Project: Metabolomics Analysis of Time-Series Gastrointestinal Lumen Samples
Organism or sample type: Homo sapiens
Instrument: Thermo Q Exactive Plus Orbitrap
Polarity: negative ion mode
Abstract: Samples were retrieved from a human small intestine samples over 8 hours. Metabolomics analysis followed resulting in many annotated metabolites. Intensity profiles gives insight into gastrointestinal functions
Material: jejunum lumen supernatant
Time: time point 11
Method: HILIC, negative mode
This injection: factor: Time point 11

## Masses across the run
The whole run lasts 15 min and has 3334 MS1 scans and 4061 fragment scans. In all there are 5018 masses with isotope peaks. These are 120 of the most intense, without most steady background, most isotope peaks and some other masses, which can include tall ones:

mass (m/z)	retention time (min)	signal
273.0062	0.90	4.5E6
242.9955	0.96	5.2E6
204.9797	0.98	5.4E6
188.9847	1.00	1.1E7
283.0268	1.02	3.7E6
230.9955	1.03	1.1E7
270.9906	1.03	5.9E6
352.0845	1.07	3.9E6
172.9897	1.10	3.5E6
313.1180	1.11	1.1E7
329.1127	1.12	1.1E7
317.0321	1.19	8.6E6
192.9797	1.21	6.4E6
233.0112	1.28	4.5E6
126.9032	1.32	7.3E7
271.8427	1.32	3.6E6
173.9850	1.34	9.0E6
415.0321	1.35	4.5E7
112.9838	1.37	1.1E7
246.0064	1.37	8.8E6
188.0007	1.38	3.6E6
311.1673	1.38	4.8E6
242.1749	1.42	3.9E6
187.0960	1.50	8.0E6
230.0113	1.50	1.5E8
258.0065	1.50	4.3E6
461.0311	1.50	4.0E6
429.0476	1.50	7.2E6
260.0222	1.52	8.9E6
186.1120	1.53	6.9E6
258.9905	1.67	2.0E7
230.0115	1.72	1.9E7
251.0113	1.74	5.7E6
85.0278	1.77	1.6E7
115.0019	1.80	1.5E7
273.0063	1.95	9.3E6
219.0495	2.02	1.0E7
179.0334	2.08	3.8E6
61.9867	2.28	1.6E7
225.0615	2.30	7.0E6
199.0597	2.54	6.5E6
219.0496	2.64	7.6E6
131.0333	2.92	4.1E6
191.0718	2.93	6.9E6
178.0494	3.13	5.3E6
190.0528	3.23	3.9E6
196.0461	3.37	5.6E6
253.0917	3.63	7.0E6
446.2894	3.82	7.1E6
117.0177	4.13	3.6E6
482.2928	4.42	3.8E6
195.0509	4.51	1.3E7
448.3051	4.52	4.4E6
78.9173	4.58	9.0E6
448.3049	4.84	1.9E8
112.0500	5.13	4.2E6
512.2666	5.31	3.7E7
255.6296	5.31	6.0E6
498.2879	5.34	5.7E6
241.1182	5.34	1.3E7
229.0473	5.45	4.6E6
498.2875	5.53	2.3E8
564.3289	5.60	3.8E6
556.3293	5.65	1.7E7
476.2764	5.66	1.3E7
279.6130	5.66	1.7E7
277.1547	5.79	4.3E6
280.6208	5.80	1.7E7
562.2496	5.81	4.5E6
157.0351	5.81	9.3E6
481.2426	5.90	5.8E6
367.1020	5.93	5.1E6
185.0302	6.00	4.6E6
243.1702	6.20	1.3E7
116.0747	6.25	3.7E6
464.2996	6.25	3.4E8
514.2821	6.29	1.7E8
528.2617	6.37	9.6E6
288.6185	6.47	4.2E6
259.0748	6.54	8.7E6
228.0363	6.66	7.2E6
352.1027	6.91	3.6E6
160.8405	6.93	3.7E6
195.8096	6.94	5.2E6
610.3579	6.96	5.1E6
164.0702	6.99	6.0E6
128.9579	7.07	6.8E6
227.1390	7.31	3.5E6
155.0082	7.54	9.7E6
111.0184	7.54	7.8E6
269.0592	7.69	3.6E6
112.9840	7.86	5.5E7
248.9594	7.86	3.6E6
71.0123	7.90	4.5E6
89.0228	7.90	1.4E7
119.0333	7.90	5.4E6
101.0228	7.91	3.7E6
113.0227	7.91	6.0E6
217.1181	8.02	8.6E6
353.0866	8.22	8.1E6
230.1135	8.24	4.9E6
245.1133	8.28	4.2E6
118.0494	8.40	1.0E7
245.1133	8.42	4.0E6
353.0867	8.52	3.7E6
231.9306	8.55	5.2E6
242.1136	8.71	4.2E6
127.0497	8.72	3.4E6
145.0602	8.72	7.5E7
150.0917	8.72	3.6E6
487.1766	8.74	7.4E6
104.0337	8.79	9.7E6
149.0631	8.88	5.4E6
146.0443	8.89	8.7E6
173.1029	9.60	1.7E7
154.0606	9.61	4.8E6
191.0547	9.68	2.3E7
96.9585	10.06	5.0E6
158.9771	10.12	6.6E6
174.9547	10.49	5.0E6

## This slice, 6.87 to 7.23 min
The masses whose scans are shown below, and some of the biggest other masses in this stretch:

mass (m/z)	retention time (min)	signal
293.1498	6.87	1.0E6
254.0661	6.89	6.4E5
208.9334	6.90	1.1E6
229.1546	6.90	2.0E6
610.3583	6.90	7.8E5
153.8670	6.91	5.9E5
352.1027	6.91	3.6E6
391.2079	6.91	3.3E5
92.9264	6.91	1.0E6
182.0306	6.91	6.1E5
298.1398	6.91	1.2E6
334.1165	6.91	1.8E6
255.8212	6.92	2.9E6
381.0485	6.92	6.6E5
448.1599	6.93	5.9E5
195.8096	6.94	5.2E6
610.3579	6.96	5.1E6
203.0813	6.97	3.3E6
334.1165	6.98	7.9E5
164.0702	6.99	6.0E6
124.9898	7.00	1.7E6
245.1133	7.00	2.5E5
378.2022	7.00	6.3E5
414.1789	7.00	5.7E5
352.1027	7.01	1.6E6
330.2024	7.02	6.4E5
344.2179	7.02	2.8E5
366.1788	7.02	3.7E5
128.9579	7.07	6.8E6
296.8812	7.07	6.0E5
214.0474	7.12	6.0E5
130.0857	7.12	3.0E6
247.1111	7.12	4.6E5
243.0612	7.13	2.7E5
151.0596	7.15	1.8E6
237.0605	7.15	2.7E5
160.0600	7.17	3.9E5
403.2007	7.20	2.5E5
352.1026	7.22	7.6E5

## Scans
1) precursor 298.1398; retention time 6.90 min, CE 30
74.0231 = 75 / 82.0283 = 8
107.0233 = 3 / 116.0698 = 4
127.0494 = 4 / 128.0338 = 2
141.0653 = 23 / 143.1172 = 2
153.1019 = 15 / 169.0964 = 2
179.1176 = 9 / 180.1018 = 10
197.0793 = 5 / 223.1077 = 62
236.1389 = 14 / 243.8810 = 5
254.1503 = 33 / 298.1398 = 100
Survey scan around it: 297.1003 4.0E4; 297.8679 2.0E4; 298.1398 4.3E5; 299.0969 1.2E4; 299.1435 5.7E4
Composition C13H20N3O5-; not identified further.
Peak assignments: 298.1398 C13H20N3O5- (precursor); 254.1503 C12H20N3O3- (loss of CO2); 236.1389 C12H18N3O2- (loss of CH2O3); 223.1077 C11H15N2O3- (loss of C2H5NO2); 197.0793 C10H13O4-; 180.1018 C10H14NO2-; 179.1176 C10H15N2O-; 153.1019 C8H13N2O-; 141.0653 C6H9N2O2-; 127.0494 C5H7N2O2-; 116.0698 C5H10NO2-; 107.0233 C5H3N2O-; 82.0283 C4H4NO-; 74.0231 C2H4NO2-

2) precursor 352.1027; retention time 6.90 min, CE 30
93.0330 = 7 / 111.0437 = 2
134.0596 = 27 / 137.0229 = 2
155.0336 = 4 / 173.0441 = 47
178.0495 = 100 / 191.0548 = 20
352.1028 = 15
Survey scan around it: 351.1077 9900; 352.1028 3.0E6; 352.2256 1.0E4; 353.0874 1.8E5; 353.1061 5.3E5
Composition C16H18NO8-; not identified further. Likely class: Organooxygen compounds.
Peak assignments: 352.1028 C16H18NO8- (precursor); 191.0548 C7H11O6-; 178.0495 C9H8NO3-; 173.0441 C7H9O5-; 155.0336 C7H7O4-; 134.0596 C8H8NO-; 93.0330 C6H5O-

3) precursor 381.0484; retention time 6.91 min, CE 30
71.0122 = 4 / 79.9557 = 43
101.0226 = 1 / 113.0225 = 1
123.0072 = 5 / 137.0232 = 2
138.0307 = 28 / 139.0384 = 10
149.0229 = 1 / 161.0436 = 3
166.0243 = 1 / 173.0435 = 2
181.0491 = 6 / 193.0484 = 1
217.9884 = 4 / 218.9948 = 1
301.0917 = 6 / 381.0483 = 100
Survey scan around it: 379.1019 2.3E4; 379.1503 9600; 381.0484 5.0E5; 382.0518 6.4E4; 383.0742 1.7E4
Likely formula C13H18O11S ([M-H]-, ion C13H17O11S-). Likely class: Organic sulfuric acids and derivatives.
Peak assignments: 381.0483 C13H17O11S- (precursor); 301.0917 C13H17O8- (loss of SO3); 181.0491 C9H9O4-; 161.0436 C6H9O5-; 139.0384 C7H7O3-; 138.0307 C7H6O3-•; 71.0122 C3H3O2-
Ranked candidates for C13H18O11S [M-H]-: COc1cc(OC2OC(CO)C(O)C(O)C2O)ccc1OS(=O)(=O)O (in silico), p=13%; not listed, p=87%

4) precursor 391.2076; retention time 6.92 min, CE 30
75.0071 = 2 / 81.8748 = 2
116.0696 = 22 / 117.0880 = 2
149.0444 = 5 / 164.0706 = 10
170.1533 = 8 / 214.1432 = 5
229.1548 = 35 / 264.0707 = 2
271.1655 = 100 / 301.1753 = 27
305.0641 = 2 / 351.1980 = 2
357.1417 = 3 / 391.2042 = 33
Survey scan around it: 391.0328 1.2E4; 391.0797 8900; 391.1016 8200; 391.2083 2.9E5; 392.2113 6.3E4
Mass differences fit C6H10O5 to 229.1548. Low-mass fragments fit 116.0696 C5H10NO2-. Formula candidates: C17H31N2O8- 0.29. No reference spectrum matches.

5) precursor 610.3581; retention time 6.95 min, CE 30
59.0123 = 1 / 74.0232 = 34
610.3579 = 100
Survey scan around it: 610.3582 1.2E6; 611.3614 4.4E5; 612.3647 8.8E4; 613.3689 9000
Likely formula C32H53NO10 ([M-H]-, ion C32H52NO10-). Likely class: Steroids and steroid derivatives.
Peak assignments: 610.3579 C32H52NO10- (precursor); 74.0232 C2H4NO2-; 59.0123 C2H3O2-
Ranked candidates for C32H53NO10 [M-H]-: CC(CCC(=O)NCC(=O)O)C1CCC2C3CCC4CC(OC5OC(CO)C(O)C(O)C5O)CCC4(C)C3CC(O)C12C, p=29%; CC(CCC(=O)NCC(=O)O)C1CCC2C3C(O)CC4CC(OC5OC(CO)C(O)C(O)C5O)CCC4(C)C3CCC12C (in silico), p=7%; not listed, p=64%

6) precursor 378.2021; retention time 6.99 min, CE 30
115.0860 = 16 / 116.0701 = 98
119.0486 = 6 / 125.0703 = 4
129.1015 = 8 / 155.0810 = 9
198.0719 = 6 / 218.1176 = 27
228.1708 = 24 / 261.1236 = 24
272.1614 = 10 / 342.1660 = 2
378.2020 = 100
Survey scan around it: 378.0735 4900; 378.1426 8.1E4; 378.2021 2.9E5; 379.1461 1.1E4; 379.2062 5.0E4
Composition C19H28N3O5-; not identified further.
Peak assignments: 378.2020 C19H28N3O5- (precursor); 272.1614 C17H22NO2-; 261.1236 C14H17N2O3-; 218.1176 C13H16NO2-; 155.0810 C7H11N2O2-; 129.1015 C6H13N2O-; 125.0703 C6H9N2O-; 119.0486 C8H7O-; 116.0701 C5H10NO2-; 115.0860 C5H11N2O-

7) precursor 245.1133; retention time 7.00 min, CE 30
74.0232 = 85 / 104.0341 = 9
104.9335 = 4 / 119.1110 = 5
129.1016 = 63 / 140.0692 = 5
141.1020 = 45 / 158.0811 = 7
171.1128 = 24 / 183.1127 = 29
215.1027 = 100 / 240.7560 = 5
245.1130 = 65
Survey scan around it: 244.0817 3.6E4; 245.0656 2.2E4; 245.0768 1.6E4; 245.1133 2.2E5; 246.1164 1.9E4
Likely formula C10H18N2O5 ([M-H]-, ion C10H17N2O5-). Likely class: Carboxylic acids and derivatives.
Peak assignments: 245.1130 C10H17N2O5- (precursor); 215.1027 C9H15N2O4- (loss of CH2O); 183.1127 C9H15N2O2- (loss of CH2O3); 171.1128 C8H15N2O2- (loss of C2H2O3); 158.0811 C7H12NO3- (loss of C3H5NO2); 141.1020 C7H13N2O-; 140.0692 C7H10NO2-; 129.1016 C6H13N2O-; 104.0341 C3H6NO3-; 74.0232 C2H4NO2-
Ranked candidates for C10H18N2O5 [M-H]-: CC(=O)NC(C(=O)NC(CO)C(=O)O)C(C)C (in silico), p=18%; not listed, p=82%

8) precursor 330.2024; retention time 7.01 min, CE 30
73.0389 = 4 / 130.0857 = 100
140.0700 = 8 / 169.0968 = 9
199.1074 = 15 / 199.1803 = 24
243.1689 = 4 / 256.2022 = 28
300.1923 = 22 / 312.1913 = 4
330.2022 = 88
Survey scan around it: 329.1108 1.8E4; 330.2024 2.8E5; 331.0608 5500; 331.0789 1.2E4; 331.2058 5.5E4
Likely formula C15H29N3O5 ([M-H]-, ion C15H28N3O5-). Likely class: Carboxylic acids and derivatives.
Peak assignments: 330.2022 C15H28N3O5- (precursor); 312.1913 C15H26N3O4- (loss of H2O); 300.1923 C14H26N3O4- (loss of CH2O); 199.1803 C11H23N2O-; 199.1074 C9H15N2O3-; 169.0968 C8H13N2O2-; 140.0700 C7H10NO2-; 130.0857 C6H12NO2-
Ranked candidates for C15H29N3O5 [M-H]-: Ser-Leu-Leu, CC(C)CC(NC(=O)C(CC(C)C)NC(=O)C(N)CO)C(=O)O, p=6%; Ser-Ile-Leu, CCC(C)C(NC(=O)C(N)CO)C(=O)NC(CC(C)C)C(=O)O, p=5%; Ser-Ile-Ile, CCC(C)C(NC(=O)C(NC(=O)C(N)CO)C(C)CC)C(=O)O, p=4%; Ser-Leu-Ile, CCC(C)C(NC(=O)C(CC(C)C)NC(=O)C(N)CO)C(=O)O, p=4%; not listed, p=81%

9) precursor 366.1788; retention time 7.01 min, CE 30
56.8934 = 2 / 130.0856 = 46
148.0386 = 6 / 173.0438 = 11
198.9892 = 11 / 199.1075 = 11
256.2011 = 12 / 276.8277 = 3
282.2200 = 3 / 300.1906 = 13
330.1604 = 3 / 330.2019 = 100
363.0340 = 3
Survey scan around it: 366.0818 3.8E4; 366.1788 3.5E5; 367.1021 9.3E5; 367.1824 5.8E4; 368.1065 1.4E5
Comes out with scan 8, and together they fit one molecule, C15H29N3O5, as [M-H]- there and [M+Cl]- here. The ion is then C15H29ClN3O5-.
Peak assignments: 330.2019 C15H28N3O5- (loss of HCl); 300.1906 C14H26N3O4- (loss of CH3ClO); 256.2011 C13H26N3O2-; 199.1075 C9H15N2O3-; 198.9892 C7H4ClN2O3-; 173.0438 C7H9O5-; 148.0386 C8H6NO2-; 130.0856 C6H12NO2-
Ranked candidates for C15H29N3O5 [M+Cl]-: Ser-Ile-Leu, CCC(C)C(NC(=O)C(N)CO)C(=O)NC(CC(C)C)C(=O)O, p=8%; Ser-Leu-Leu, CC(C)CC(NC(=O)C(CC(C)C)NC(=O)C(N)CO)C(=O)O, p=5%; not listed, p=87%

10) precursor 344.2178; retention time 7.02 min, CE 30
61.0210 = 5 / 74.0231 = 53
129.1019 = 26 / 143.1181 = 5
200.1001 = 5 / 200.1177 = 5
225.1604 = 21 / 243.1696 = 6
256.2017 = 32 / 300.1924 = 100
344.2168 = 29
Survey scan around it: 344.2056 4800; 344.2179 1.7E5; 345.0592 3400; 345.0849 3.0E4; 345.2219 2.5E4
Likely formula C16H31N3O5 ([M-H]-, ion C16H30N3O5-).
Peak assignments: 344.2168 C16H30N3O5- (precursor); 256.2017 C13H26N3O2- (loss of C3H4O3); 243.1696 C12H23N2O3-; 225.1604 C12H21N2O2-; 143.1181 C7H15N2O-; 129.1019 C6H13N2O-; 74.0231 C2H4NO2-
Ranked candidates for C16H31N3O5 [M-H]-: Ile-Ile-Thr, CCC(C)C(N)C(=O)NC(C(=O)NC(C(=O)O)C(C)O)C(C)CC, p=8%; Ile-Leu-Thr, CCC(C)C(N)C(=O)NC(CC(C)C)C(=O)NC(C(=O)O)C(C)O, p=5%; Leu-Leu-Thr, CC(C)CC(N)C(=O)NC(CC(C)C)C(=O)NC(C(=O)O)C(C)O, p=5%; Leu-Ile-Thr, CCC(C)C(NC(=O)C(N)CC(C)C)C(=O)NC(C(=O)O)C(C)O, p=5%; not listed, p=77%

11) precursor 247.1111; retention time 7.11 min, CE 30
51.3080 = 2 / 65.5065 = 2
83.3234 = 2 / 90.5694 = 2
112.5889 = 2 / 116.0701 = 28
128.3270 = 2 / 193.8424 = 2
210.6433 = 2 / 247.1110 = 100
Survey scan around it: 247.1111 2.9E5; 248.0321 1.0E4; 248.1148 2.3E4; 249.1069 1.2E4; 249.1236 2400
Likely formula C10H20N2O3S ([M-H]-, ion C10H19N2O3S-). A better scan would help confirm this.
Peak assignments: 247.1110 C10H19N2O3S- (precursor); 116.0701 C5H10NO2-
Ranked candidates for C10H20N2O3S [M-H]-: CSCCCNC(=O)NC(C(=O)O)C(C)C, p=10%; met-val, CSCCC(N)C(=O)NC(C(=O)O)C(C)C, p=4%; not listed, p=86%

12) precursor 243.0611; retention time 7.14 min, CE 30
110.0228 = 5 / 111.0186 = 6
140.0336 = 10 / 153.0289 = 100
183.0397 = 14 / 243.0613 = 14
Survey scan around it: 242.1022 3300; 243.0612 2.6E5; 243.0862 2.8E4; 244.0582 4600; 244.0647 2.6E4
Putatively Pseudouridine (C9H12N2O6, [M-H]-): C1(CO)OC(c2cnc(O)nc2O)C(O)C1O. Belongs to Nucleosides, nucleotides, and analogues > Nucleoside and nucleotide analogues.
Peak assignments: 243.0613 C9H11N2O6- (precursor); 183.0397 C7H7N2O4- (loss of C2H4O2); 153.0289 C6H5N2O3- (loss of C3H6O3); 140.0336 C6H6NO3-; 111.0186 C4H3N2O2- from *c1cnc(O)nc1O; 110.0228 C5H4NO2-

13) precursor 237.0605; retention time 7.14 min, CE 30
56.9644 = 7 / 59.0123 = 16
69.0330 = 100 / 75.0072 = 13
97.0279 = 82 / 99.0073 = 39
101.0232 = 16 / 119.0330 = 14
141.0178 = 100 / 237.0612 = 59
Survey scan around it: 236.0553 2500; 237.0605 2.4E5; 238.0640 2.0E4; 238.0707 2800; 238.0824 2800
Composition C8H13O8-; not identified further.
Peak assignments: 237.0612 C8H13O8- (precursor); 141.0178 C6H5O4-; 119.0330 C4H7O4-; 101.0232 C4H5O3-; 99.0073 C4H3O3-; 97.0279 C5H5O2-; 75.0072 C2H3O3-; 69.0330 C4H5O-; 59.0123 C2H3O2-

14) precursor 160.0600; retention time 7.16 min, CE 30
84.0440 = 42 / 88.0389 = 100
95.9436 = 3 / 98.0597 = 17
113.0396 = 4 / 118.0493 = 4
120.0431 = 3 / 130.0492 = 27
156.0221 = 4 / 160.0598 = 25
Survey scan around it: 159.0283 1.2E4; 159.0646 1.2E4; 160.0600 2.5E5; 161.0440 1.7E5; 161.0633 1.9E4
Likely formula C6H11NO4 ([M-H]-, ion C6H10NO4-). Likely class: Carboxylic acids and derivatives.
Peak assignments: 160.0598 C6H10NO4- (precursor); 130.0492 C5H8NO3- (loss of CH2O); 118.0493 C4H8NO3- (loss of C2H2O); 98.0597 C5H8NO- (loss of CH2O3); 88.0389 C3H6NO2- (loss of C3H4O2); 84.0440 C4H6NO- (loss of C2H4O3)
Ranked candidates for C6H11NO4 [M-H]-: 2-acetamido-3-hydroxy-2-methylpropanoic acid, CC(=O)NC(C)(CO)C(=O)O, p=25%; 2-[acetyl(methyl)amino]-3-hydroxypropanoic acid, CC(=O)N(C)C(CO)C(=O)O, p=5%; not listed, p=70%

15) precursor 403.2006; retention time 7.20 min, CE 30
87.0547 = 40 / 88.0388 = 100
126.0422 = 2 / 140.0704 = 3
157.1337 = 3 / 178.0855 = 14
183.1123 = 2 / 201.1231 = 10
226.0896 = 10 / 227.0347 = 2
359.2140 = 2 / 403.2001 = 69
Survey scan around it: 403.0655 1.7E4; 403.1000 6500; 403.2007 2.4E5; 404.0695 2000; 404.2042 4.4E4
Formula candidates: C25H27N2O3- 0.60; C17H31N4O5S- 0.23. Top candidate: [M-H]- of C25H28N2O3. Assuming C25H27N2O3-: fragment formulas: 201.1231 C9H17N2O3-, 178.0855 C10H12NO2-, 88.0388 C3H6NO2-, 87.0547 C3H7N2O-. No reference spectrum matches.

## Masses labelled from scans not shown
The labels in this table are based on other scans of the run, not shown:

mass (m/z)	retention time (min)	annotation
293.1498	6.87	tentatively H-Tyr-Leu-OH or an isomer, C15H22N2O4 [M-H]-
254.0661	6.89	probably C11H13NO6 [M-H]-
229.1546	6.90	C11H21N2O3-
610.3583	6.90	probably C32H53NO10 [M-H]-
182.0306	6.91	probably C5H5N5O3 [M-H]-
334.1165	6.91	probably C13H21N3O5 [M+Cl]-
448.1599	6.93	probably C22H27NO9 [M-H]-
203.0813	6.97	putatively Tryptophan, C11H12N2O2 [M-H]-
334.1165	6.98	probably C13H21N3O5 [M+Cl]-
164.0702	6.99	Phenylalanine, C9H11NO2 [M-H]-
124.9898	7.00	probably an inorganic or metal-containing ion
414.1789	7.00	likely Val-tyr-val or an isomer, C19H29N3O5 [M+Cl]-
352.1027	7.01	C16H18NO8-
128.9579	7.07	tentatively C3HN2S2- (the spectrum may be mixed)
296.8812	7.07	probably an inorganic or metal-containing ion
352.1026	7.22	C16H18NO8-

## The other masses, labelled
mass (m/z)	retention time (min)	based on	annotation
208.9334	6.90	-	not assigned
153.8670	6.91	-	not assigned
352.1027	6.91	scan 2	C16H18NO8-
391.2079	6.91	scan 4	not assigned
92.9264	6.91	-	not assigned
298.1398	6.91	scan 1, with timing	probably [M-H]- of the molecule that gives 334.1165 (C13H21N3O5)
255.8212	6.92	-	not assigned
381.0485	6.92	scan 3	probably C13H18O11S [M-H]-
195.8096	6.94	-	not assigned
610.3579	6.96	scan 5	probably C32H53NO10 [M-H]-
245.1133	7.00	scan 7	probably C10H18N2O5 [M-H]-
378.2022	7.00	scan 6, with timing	probably [M-H]- of the molecule that gives 414.1789 (likely Val-tyr-val or an isomer)
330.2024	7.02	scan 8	probably C15H29N3O5 [M-H]-
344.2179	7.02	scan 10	probably C16H31N3O5 [M-H]-
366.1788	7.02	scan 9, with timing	probably [M+Cl]- of the molecule that gives 330.2024 (C15H29N3O5)
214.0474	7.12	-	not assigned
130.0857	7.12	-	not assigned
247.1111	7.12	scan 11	probably C10H20N2O3S [M-H]-
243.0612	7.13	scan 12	putatively Pseudouridine, C9H12N2O6 [M-H]-
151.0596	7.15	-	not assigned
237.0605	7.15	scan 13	C8H13O8-
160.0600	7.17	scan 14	probably C6H11NO4 [M-H]-
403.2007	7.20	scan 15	not assigned

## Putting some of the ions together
- At 6.91 min, 2 masses probably come from one molecule, C13H21N3O5: 334.1165 [M+Cl]- and 298.1398 [M-H]-.
- At 7.00 min, 2 masses probably come from one molecule, likely Val-tyr-val or an isomer (C19H29N3O5): 414.1789 [M+Cl]- and 378.2022 [M-H]-.
- At 7.02 min, 2 masses probably come from one molecule, C15H29N3O5: 330.2024 [M-H]- and 366.1788 [M+Cl]-.